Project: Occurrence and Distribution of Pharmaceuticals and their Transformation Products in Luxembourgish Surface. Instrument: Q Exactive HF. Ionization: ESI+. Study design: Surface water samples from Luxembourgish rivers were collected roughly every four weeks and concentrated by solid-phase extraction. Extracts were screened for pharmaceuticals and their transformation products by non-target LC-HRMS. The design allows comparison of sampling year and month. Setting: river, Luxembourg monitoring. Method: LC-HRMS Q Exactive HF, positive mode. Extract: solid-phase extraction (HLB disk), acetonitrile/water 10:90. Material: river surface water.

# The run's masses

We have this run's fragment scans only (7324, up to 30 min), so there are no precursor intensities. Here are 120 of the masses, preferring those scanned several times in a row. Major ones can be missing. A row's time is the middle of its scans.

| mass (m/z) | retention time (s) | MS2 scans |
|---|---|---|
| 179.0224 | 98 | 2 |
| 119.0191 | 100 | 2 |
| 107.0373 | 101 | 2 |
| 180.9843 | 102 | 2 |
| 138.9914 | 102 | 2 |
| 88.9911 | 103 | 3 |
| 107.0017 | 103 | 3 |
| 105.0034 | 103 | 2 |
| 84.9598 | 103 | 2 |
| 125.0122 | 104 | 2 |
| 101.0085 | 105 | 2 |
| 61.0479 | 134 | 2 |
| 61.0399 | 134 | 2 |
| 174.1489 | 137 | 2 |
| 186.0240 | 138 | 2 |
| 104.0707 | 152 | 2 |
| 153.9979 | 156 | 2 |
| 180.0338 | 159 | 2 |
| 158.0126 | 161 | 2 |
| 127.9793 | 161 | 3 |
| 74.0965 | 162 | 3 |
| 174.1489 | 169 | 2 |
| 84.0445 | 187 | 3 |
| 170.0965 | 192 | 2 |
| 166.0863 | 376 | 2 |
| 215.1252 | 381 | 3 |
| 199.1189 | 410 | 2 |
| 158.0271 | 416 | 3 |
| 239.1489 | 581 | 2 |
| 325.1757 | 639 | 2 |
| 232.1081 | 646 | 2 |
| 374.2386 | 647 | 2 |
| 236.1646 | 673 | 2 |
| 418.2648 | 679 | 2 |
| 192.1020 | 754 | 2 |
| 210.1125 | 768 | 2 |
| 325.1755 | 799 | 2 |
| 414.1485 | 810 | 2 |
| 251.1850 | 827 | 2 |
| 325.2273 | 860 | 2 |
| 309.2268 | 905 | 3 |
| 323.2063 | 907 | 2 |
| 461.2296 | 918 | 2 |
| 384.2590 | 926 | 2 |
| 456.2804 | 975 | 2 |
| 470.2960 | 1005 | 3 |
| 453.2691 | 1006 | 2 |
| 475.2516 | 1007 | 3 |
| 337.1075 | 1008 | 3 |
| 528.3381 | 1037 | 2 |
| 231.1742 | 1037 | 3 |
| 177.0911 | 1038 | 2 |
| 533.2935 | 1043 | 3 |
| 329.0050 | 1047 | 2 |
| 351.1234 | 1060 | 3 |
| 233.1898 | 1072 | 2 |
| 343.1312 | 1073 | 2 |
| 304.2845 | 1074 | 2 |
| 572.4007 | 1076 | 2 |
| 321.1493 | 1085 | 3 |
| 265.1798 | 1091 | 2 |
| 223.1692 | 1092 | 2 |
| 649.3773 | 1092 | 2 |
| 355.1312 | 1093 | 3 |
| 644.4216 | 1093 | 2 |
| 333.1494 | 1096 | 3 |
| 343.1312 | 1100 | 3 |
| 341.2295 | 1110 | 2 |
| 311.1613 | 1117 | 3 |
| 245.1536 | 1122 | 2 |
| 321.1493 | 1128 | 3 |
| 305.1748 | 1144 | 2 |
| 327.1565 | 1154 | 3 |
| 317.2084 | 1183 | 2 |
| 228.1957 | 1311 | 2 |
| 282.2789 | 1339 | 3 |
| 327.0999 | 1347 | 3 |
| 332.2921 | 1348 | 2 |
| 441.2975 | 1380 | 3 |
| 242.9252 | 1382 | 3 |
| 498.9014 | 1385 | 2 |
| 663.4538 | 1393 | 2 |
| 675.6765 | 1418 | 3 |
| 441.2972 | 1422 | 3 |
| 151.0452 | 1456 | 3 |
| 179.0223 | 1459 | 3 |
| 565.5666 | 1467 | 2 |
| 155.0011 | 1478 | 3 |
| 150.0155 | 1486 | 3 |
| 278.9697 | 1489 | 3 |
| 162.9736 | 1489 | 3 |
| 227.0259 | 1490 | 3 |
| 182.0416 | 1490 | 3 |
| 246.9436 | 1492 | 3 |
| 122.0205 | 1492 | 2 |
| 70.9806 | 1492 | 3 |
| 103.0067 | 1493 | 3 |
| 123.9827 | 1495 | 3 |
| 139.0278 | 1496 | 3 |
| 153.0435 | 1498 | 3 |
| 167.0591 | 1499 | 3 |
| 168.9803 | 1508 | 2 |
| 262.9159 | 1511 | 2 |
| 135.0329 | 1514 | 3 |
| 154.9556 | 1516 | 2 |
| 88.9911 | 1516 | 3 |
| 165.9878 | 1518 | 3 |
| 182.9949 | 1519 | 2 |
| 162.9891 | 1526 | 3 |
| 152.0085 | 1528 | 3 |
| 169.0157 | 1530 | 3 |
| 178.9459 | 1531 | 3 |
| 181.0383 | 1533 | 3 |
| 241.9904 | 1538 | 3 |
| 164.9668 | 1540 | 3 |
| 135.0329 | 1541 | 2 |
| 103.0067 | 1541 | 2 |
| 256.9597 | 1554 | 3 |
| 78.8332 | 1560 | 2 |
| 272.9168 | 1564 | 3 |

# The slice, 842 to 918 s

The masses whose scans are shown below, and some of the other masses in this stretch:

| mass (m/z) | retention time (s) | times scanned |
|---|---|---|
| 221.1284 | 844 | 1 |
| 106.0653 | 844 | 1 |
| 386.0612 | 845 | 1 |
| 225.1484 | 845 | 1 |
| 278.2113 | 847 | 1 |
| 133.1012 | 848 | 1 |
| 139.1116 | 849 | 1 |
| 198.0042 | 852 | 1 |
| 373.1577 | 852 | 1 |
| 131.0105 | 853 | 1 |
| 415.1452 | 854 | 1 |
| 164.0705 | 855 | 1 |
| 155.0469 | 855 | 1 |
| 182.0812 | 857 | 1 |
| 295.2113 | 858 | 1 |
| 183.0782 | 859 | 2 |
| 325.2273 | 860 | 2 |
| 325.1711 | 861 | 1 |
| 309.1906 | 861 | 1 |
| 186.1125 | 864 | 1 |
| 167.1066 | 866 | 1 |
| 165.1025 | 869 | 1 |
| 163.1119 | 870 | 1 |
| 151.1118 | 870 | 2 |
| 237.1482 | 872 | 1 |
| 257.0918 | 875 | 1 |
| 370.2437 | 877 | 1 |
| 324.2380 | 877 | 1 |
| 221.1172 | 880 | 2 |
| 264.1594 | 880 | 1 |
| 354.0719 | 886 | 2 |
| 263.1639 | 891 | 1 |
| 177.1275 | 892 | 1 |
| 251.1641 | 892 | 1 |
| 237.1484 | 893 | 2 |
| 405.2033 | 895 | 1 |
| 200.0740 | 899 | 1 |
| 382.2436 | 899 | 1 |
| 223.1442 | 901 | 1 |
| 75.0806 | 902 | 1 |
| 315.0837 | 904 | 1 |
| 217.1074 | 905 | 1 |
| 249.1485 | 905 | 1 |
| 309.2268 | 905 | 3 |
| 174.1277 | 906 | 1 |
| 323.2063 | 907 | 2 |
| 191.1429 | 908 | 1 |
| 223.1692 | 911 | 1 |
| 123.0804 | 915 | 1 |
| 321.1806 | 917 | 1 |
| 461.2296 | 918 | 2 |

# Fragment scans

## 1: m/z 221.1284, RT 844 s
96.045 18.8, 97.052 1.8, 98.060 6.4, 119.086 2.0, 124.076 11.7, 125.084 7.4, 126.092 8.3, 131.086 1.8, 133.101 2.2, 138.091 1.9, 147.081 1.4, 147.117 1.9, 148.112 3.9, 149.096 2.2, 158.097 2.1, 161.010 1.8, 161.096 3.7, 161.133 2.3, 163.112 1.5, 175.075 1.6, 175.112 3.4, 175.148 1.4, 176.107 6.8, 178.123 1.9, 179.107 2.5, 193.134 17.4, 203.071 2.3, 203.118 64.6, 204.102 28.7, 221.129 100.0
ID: Ion C12H17N2O2+, likely [M+H]+ of C12H16N2O2; structure open.
Assigned peaks: 221.129 = precursor | 204.102 = C12H14NO2+ (NH3 lost) | 203.118 = C12H15N2O+ (H2O lost) | 193.134 = C11H17N2O+ (CO lost) | 176.107 = C11H14NO+ (CH3NO lost) | 161.096 = C11H13O+ (CH4N2O lost) | 148.112 = C10H14N+ (C2H3NO2 lost) | 126.092 = C7H12NO+ (C5H5NO lost) | 124.076 = C7H10NO+ (C5H7NO lost) | 98.060 = C5H8NO+ | 96.045 = C5H6NO+

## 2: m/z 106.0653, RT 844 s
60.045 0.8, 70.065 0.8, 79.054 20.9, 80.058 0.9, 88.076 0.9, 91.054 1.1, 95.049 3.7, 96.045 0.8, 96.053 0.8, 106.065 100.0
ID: Ion formula C7H8N+; adduct and structure open. A better scan would help confirm this.
Assigned peaks: 106.065 = precursor | 79.054 = C6H7+ (HCN lost)

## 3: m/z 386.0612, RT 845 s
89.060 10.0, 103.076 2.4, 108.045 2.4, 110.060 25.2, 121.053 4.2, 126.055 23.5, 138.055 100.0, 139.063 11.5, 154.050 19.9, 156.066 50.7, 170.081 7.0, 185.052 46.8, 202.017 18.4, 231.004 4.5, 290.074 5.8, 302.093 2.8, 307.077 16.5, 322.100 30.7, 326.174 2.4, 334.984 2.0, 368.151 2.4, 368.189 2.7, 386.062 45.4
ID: Ion C15H14F2N3O5S+, likely [M+H]+ of C15H13F2N3O5S; structure open.
Assigned peaks: 386.062 = precursor | 322.100 = C15H14F2N3O3+ (O2S lost) | 307.077 = C14H11F2N3O3+• | 290.074 = C14H10F2N3O2+ (CH4O3S lost) | 202.017 = C7H8NO4S+ | 185.052 = C8H7F2N2O+ | 139.063 = C7H9NO2+• | 138.055 = C7H8NO2+ | 126.055 = C6H8NO2+ | 110.060 = C6H8NO+ | 89.060 = C4H9O2+
Ranked candidates for C15H13F2N3O5S [M+H]+: COc1c(CS(=O)(=O)c2nc3ccc(OC(F)F)cc3[nH]2)[nH]ccc1=O (in silico): 0.18 | not listed: 0.82

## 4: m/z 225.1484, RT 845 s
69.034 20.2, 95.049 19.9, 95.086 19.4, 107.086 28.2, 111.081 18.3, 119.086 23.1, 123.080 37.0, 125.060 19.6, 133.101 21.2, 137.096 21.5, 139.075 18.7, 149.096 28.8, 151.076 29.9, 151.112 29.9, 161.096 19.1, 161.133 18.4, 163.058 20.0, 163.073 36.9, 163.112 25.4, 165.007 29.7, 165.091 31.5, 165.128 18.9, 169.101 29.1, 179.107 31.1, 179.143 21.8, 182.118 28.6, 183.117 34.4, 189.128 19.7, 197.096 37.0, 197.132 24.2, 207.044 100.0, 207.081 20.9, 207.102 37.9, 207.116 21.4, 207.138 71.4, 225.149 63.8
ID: Ion formula C13H21O3+; adduct and structure open.
Assigned peaks: 225.149 = precursor | 207.138 = C13H19O2+ (H2O lost) | 189.128 = C13H17O+ (2 H2O lost) | 179.143 = C12H19O+ (CH2O2 lost) | 179.107 = C11H15O2+ (C2H6O lost) | 165.128 = C11H17O+ (C2H4O2 lost) | 165.091 = C10H13O2+ (C3H8O lost) | 163.112 = C11H15O+ (C2H6O2 lost) | 161.133 = C12H17+ (CH2O2 + H2O lost) | 161.096 = C11H13O+ | 151.112 = C10H15O+ (C3H6O2 lost) | 151.076 = C9H11O2+ (C4H10O lost) | 149.096 = C10H13O+ (C3H8O2 lost) | 139.075 = C8H11O2+ (C5H10O lost) | 137.096 = C9H13O+ (C4H8O2 lost) | 133.101 = C10H13+ (C3H8O3 lost) | 125.060 = C7H9O2+ | 123.080 = C8H11O+ | 119.086 = C9H11+ | 111.081 = C7H11O+ | 107.086 = C8H11+ | 95.086 = C7H11+ | 95.049 = C6H7O+ | 69.034 = C4H5O+

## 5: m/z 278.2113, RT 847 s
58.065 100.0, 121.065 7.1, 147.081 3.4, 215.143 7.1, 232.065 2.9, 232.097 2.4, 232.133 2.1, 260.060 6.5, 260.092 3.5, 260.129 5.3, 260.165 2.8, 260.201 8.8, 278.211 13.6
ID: C17H27NO2, seen as [M+H]+; assigned to Venlafaxine, COc1ccc(C(CN(C)C)C2(O)CCCCC2)cc1.
Assigned peaks: 278.211 = precursor | 260.201 = C17H26NO+ (H2O lost) | 215.143 = C15H19O+ | 121.065 = C8H9O+ | 58.065 = C3H8N+ dimethyliminium
Ranked candidates for C17H27NO2 [M+H]+: Venlafaxine, COc1ccc(C(CN(C)C)C2(O)CCCCC2)cc1: 0.91 | not listed: 0.09

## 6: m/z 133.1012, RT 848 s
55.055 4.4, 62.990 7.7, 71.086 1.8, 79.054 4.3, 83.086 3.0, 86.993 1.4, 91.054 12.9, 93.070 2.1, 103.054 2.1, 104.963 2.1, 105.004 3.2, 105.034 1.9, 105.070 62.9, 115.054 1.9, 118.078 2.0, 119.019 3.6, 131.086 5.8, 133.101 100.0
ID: Ion formula C10H13+; adduct and structure open.
Assigned peaks: 133.101 = precursor | 105.070 = C8H9+ (C2H4 lost) | 91.054 = C7H7+ (C3H6 lost) | 83.086 = C6H11+ (C4H2 lost) | 79.054 = C6H7+ (C4H6 lost) | 55.055 = C4H7+ (C6H6 lost)

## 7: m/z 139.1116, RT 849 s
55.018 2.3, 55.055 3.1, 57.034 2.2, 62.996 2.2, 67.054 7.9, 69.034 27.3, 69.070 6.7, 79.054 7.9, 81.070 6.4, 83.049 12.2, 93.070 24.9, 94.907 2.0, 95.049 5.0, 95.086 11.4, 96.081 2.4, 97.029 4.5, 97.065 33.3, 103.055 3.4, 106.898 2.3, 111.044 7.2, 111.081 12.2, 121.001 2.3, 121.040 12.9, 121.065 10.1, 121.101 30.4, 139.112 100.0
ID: Ion formula C9H15O+; adduct and structure open.
Assigned peaks: 139.112 = precursor | 121.101 = C9H13+ (H2O lost) | 111.081 = C7H11O+ (C2H4 lost) | 97.065 = C6H9O+ (C3H6 lost) | 95.086 = C7H11+ (C2H4O lost) | 95.049 = C6H7O+ (C3H8 lost) | 93.070 = C7H9+ (C2H6O lost) | 83.049 = C5H7O+ (C4H8 lost) | 81.070 = C6H9+ (C3H6O lost) | 79.054 = C6H7+ (C3H8O lost) | 69.070 = C5H9+ (C4H6O lost) | 69.034 = C4H5O+ (C5H10 lost) | 67.054 = C5H7+ (C4H8O lost) | 57.034 = C3H5O+ (C6H10 lost) | 55.055 = C4H7+ (C5H8O lost) | 55.018 = C3H3O+ (C6H12 lost)

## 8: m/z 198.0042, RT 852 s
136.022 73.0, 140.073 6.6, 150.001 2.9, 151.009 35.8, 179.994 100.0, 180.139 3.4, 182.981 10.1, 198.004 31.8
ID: Ion C8H8NOS2+, likely [M+H]+ of C8H7NOS2; structure open. Likely class: Benzothiazoles.
Assigned peaks: 198.004 = precursor | 182.981 = C7H5NOS2+• | 179.994 = C8H6NS2+ (H2O lost) | 151.009 = C7H5NOS+• | 136.022 = C7H6NS+ (CH2OS lost)
Ranked candidates for C8H7NOS2 [M+H]+: 2-methylsulfinyl-1,3-benzothiazole, CS(=O)c1nc2ccccc2s1 (in silico): 0.21 | not listed: 0.79

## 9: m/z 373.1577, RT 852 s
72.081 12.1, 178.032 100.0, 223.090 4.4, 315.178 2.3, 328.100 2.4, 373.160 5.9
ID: C20H24N2O3S, seen as [M+H]+; assigned to Desacetyldiltiazem, COc1ccc(C2Sc3ccccc3N(CCN(C)C)C(=O)C2O)cc1.
Assigned peaks: 373.160 = precursor | 223.090 = C11H15N2OS+ | 178.032 = C9H8NOS+ | 72.081 = C4H10N+ from *CCN(C)C
Ranked candidates for C20H24N2O3S [M+H]+: Desacetyldiltiazem, COc1ccc(C2Sc3ccccc3N(CCN(C)C)C(=O)C2O)cc1: 0.99 | not listed: 0.01

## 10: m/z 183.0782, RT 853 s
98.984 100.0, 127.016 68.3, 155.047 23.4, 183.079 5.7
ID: C6H15O4P, seen as [M+H]+; assigned to Triethyl phosphate, CCOP(=O)(OCC)OCC.
Assigned peaks: 183.079 = precursor | 155.047 = C4H12O4P+ (C2H4 lost) | 127.016 = C2H8O4P+ (C4H8 lost) | 98.984 = H4O4P+ (C6H12 lost)
Ranked candidates for C6H15O4P [M+H]+: Triethyl phosphate, CCOP(=O)(OCC)OCC: 0.98 | not listed: 0.02

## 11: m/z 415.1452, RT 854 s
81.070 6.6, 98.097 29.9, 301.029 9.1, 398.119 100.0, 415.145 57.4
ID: C17H20F6N2O3, seen as [M+H]+; assigned to flecainide, O=C(NCC1CCCCN1)c1cc(OCC(F)(F)F)ccc1OCC(F)(F)F.
Assigned peaks: 415.145 = precursor | 398.119 = C17H18F6NO3+ (NH3 lost) | 301.029 = C11H7F6O3+ from *C(=O)c1cc(OCC(F)(F)F)ccc1OCC(F)(F)F | 98.097 = C6H12N+ from *CC1CCCCN1 | 81.070 = C6H9+
Ranked candidates for C17H20F6N2O3 [M+H]+: flecainide, O=C(NCC1CCCCN1)c1cc(OCC(F)(F)F)ccc1OCC(F)(F)F: 0.95 | not listed: 0.05

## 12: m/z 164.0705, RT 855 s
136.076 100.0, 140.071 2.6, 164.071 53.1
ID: Ion formula C9H10NO2+; adduct and structure open.
Assigned peaks: 164.071 = precursor | 136.076 = C8H10NO+ (CO lost)

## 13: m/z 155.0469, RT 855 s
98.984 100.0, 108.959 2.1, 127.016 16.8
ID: Ion formula C4H12O4P+; adduct and structure open. May be an in-source fragment.
Assigned peaks: 127.016 = C2H8O4P+ (C2H4 lost) | 98.984 = H4O4P+ (C4H8 lost)

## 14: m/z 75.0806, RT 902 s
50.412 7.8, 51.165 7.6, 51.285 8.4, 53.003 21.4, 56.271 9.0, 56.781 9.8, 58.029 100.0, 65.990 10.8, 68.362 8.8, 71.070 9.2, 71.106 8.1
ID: Best ion formula, uncertain: C4H11O+. A better scan would help confirm this.

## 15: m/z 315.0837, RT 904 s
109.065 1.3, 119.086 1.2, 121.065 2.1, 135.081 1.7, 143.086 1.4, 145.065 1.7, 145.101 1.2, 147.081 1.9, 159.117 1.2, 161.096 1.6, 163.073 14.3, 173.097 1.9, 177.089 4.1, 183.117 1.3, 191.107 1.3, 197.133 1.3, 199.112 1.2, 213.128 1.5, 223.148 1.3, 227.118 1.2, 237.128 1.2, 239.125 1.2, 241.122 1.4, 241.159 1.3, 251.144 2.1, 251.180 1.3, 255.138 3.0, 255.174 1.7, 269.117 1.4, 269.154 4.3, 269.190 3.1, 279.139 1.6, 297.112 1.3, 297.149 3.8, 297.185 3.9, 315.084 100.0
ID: Best ion formula, uncertain: C15H16NaO6+.

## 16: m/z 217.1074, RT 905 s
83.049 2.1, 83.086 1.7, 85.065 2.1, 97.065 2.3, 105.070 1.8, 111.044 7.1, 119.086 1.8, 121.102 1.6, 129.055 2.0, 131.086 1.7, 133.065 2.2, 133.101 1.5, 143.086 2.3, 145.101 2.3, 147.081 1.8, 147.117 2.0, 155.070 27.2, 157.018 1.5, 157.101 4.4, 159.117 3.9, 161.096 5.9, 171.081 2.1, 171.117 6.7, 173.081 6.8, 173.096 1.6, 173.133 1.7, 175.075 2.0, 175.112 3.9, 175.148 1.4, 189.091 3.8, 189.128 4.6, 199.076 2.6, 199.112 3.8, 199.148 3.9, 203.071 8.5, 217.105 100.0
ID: Fragments with one fitting formula: 173.081 C8H13O4+, 155.070 C8H11O3+, 147.117 C11H15+, 129.055 C6H9O3+, 111.044 C6H7O2+, 97.065 C6H9O+, 85.065 C5H9O+, 83.086 C6H11+, 83.049 C5H7O+.

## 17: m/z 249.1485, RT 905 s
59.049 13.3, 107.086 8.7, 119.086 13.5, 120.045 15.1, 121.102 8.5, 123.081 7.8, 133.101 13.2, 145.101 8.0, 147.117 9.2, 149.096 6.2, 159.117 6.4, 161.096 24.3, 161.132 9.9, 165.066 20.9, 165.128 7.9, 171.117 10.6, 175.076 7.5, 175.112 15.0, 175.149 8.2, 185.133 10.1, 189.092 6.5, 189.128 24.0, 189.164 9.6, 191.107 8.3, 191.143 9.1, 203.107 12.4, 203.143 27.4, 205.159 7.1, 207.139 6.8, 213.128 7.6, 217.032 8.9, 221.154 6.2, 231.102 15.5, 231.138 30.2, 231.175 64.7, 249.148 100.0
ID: Ion C15H21O3+, likely [M+H]+ of C15H20O3; structure open.
Assigned peaks: 249.148 = precursor | 231.138 = C15H19O2+ (H2O lost) | 221.154 = C14H21O2+ (CO lost) | 213.128 = C15H17O+ (2 H2O lost) | 207.139 = C13H19O2+ (C2H2O lost) | 205.159 = C14H21O+ (CO2 lost) | 203.143 = C14H19O+ (CH2O2 lost) | 203.107 = C13H15O2+ (C2H6O lost) | 191.143 = C13H19O+ (C2H2O2 lost) | 191.107 = C12H15O2+ (C3H6O lost) | 189.128 = C13H17O+ (C2H4O2 lost) | 189.092 = C12H13O2+ (C3H8O lost) | 185.133 = C14H17+ (CH2O2 + H2O lost) | 175.149 = C13H19+ (C2H2O3 lost) | 175.112 = C12H15O+ (C3H6O2 lost) | 175.076 = C11H11O2+ (C4H10O lost) | 171.117 = C13H15+ (C2H6O3 lost) | 165.128 = C11H17O+ (C4H4O2 lost) | 161.132 = C12H17+ (C3H4O3 lost) | 161.096 = C11H13O+ (C4H8O2 lost) | 159.117 = C12H15+ (C3H6O3 lost) | 149.096 = C10H13O+ | 147.117 = C11H15+ | 145.101 = C11H13+ | 133.101 = C10H13+ | 123.081 = C8H11O+ | 121.102 = C9H13+ | 119.086 = C9H11+ | 107.086 = C8H11+ | 59.049 = C3H7O+

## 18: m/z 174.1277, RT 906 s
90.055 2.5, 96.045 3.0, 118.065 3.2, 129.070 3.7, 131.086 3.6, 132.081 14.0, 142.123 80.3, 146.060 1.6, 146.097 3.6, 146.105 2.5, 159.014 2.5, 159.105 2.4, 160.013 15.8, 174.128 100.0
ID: Best ion formula, uncertain: C12H16N+.

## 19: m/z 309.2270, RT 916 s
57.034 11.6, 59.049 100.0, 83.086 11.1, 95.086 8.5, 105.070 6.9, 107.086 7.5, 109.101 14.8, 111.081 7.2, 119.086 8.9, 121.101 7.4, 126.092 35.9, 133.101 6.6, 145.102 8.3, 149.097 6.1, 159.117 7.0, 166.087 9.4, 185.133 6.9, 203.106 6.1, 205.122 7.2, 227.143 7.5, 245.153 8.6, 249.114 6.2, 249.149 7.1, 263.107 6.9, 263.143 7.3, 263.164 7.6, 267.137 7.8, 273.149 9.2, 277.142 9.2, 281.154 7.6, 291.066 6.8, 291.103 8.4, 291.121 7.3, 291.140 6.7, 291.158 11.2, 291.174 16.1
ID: Best ion formula, uncertain: C15H33O6+.
Assigned peaks: 159.117 = C12H15+ | 149.097 = C10H13O+ | 145.102 = C11H13+ | 133.101 = C10H13+ | 121.101 = C9H13+ | 119.086 = C9H11+ | 111.081 = C7H11O+ | 109.101 = C8H13+ | 107.086 = C8H11+ | 105.070 = C8H9+ | 95.086 = C7H11+ | 83.086 = C6H11+ | 59.049 = C3H7O+ | 57.034 = C3H5O+
Ranked candidates for C15H32O6 [M+H]+: PPG (5), CC(O)COC(C)COC(C)COC(C)COC(C)CO: 0.32 | 1,2,3-Tris((1-ethoxy)ethoxy)propane, CCOC(C)OCC(COC(C)OCC)OC(C)OCC: 0.06 | 2-[2-(2-hydroxypropoxy)propoxy]-7-methyloctane-1,5,7-triol, CC(O)COC(C)COC(CO)CCC(O)CC(C)(C)O: 0.04 | not listed: 0.58

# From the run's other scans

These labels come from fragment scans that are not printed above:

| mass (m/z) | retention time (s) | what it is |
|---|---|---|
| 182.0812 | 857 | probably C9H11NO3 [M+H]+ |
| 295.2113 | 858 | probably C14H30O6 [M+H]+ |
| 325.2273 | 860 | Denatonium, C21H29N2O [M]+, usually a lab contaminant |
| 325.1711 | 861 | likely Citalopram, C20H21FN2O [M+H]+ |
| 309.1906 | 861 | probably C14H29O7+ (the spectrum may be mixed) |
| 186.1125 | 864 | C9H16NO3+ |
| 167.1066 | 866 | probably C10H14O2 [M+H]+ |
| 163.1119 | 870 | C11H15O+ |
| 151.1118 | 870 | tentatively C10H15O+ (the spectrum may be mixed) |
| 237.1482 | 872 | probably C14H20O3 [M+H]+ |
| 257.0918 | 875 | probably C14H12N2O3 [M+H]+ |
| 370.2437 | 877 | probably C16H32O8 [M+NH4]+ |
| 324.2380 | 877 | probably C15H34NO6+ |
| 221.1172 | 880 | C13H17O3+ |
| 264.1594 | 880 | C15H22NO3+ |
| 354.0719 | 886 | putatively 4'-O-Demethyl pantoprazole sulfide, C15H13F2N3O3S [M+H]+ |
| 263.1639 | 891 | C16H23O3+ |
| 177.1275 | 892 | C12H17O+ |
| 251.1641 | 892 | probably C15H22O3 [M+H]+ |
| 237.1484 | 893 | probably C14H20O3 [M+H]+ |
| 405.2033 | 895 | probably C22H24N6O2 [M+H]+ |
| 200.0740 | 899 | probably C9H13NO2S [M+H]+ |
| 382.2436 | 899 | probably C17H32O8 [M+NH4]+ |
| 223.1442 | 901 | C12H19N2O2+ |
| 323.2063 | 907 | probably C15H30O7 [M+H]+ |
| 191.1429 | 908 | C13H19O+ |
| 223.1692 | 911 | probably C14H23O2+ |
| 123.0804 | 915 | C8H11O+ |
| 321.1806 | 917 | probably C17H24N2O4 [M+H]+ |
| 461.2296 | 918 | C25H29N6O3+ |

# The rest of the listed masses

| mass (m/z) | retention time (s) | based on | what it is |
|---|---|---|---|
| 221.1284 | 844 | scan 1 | probably C12H16N2O2 [M+H]+ |
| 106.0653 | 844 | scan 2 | probably C7H8N+ |
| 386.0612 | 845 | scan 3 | probably C15H13F2N3O5S [M+H]+ |
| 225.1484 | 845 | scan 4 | C13H21O3+ |
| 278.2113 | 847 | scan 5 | Venlafaxine, C17H27NO2 [M+H]+ |
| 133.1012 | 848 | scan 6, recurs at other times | C10H13+ (perhaps background, or a peak's tail) |
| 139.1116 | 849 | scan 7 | C9H15O+ |
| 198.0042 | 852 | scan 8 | probably C8H7NOS2 [M+H]+ |
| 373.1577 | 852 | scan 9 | Desacetyldiltiazem, C20H24N2O3S [M+H]+ |
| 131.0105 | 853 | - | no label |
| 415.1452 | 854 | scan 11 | flecainide, C17H20F6N2O3 [M+H]+ |
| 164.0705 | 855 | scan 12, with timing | probably [M+H-H2O]+ of the molecule that gives 182.0812 (C9H11NO3) |
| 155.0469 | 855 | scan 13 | C4H12O4P+ |
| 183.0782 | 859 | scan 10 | Triethyl phosphate, C6H15O4P [M+H]+, usually a lab contaminant |
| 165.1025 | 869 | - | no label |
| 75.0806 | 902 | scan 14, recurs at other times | tentatively C4H11O+ (perhaps background, or a peak's tail) |
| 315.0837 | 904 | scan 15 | tentatively C15H16NaO6+ |
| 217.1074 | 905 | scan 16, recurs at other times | no label (perhaps background, or a peak's tail) |
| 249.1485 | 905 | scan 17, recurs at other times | probably C15H20O3 [M+H]+ (perhaps background, or a peak's tail) |
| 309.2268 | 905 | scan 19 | tentatively C15H33O6+ |
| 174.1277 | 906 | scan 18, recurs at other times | tentatively C12H16N+ (perhaps background, or a peak's tail) |

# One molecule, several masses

- At 857 s, 2 masses probably come from one molecule, C9H11NO3: 182.0812 [M+H]+ and 164.0705 [M+H-H2O]+.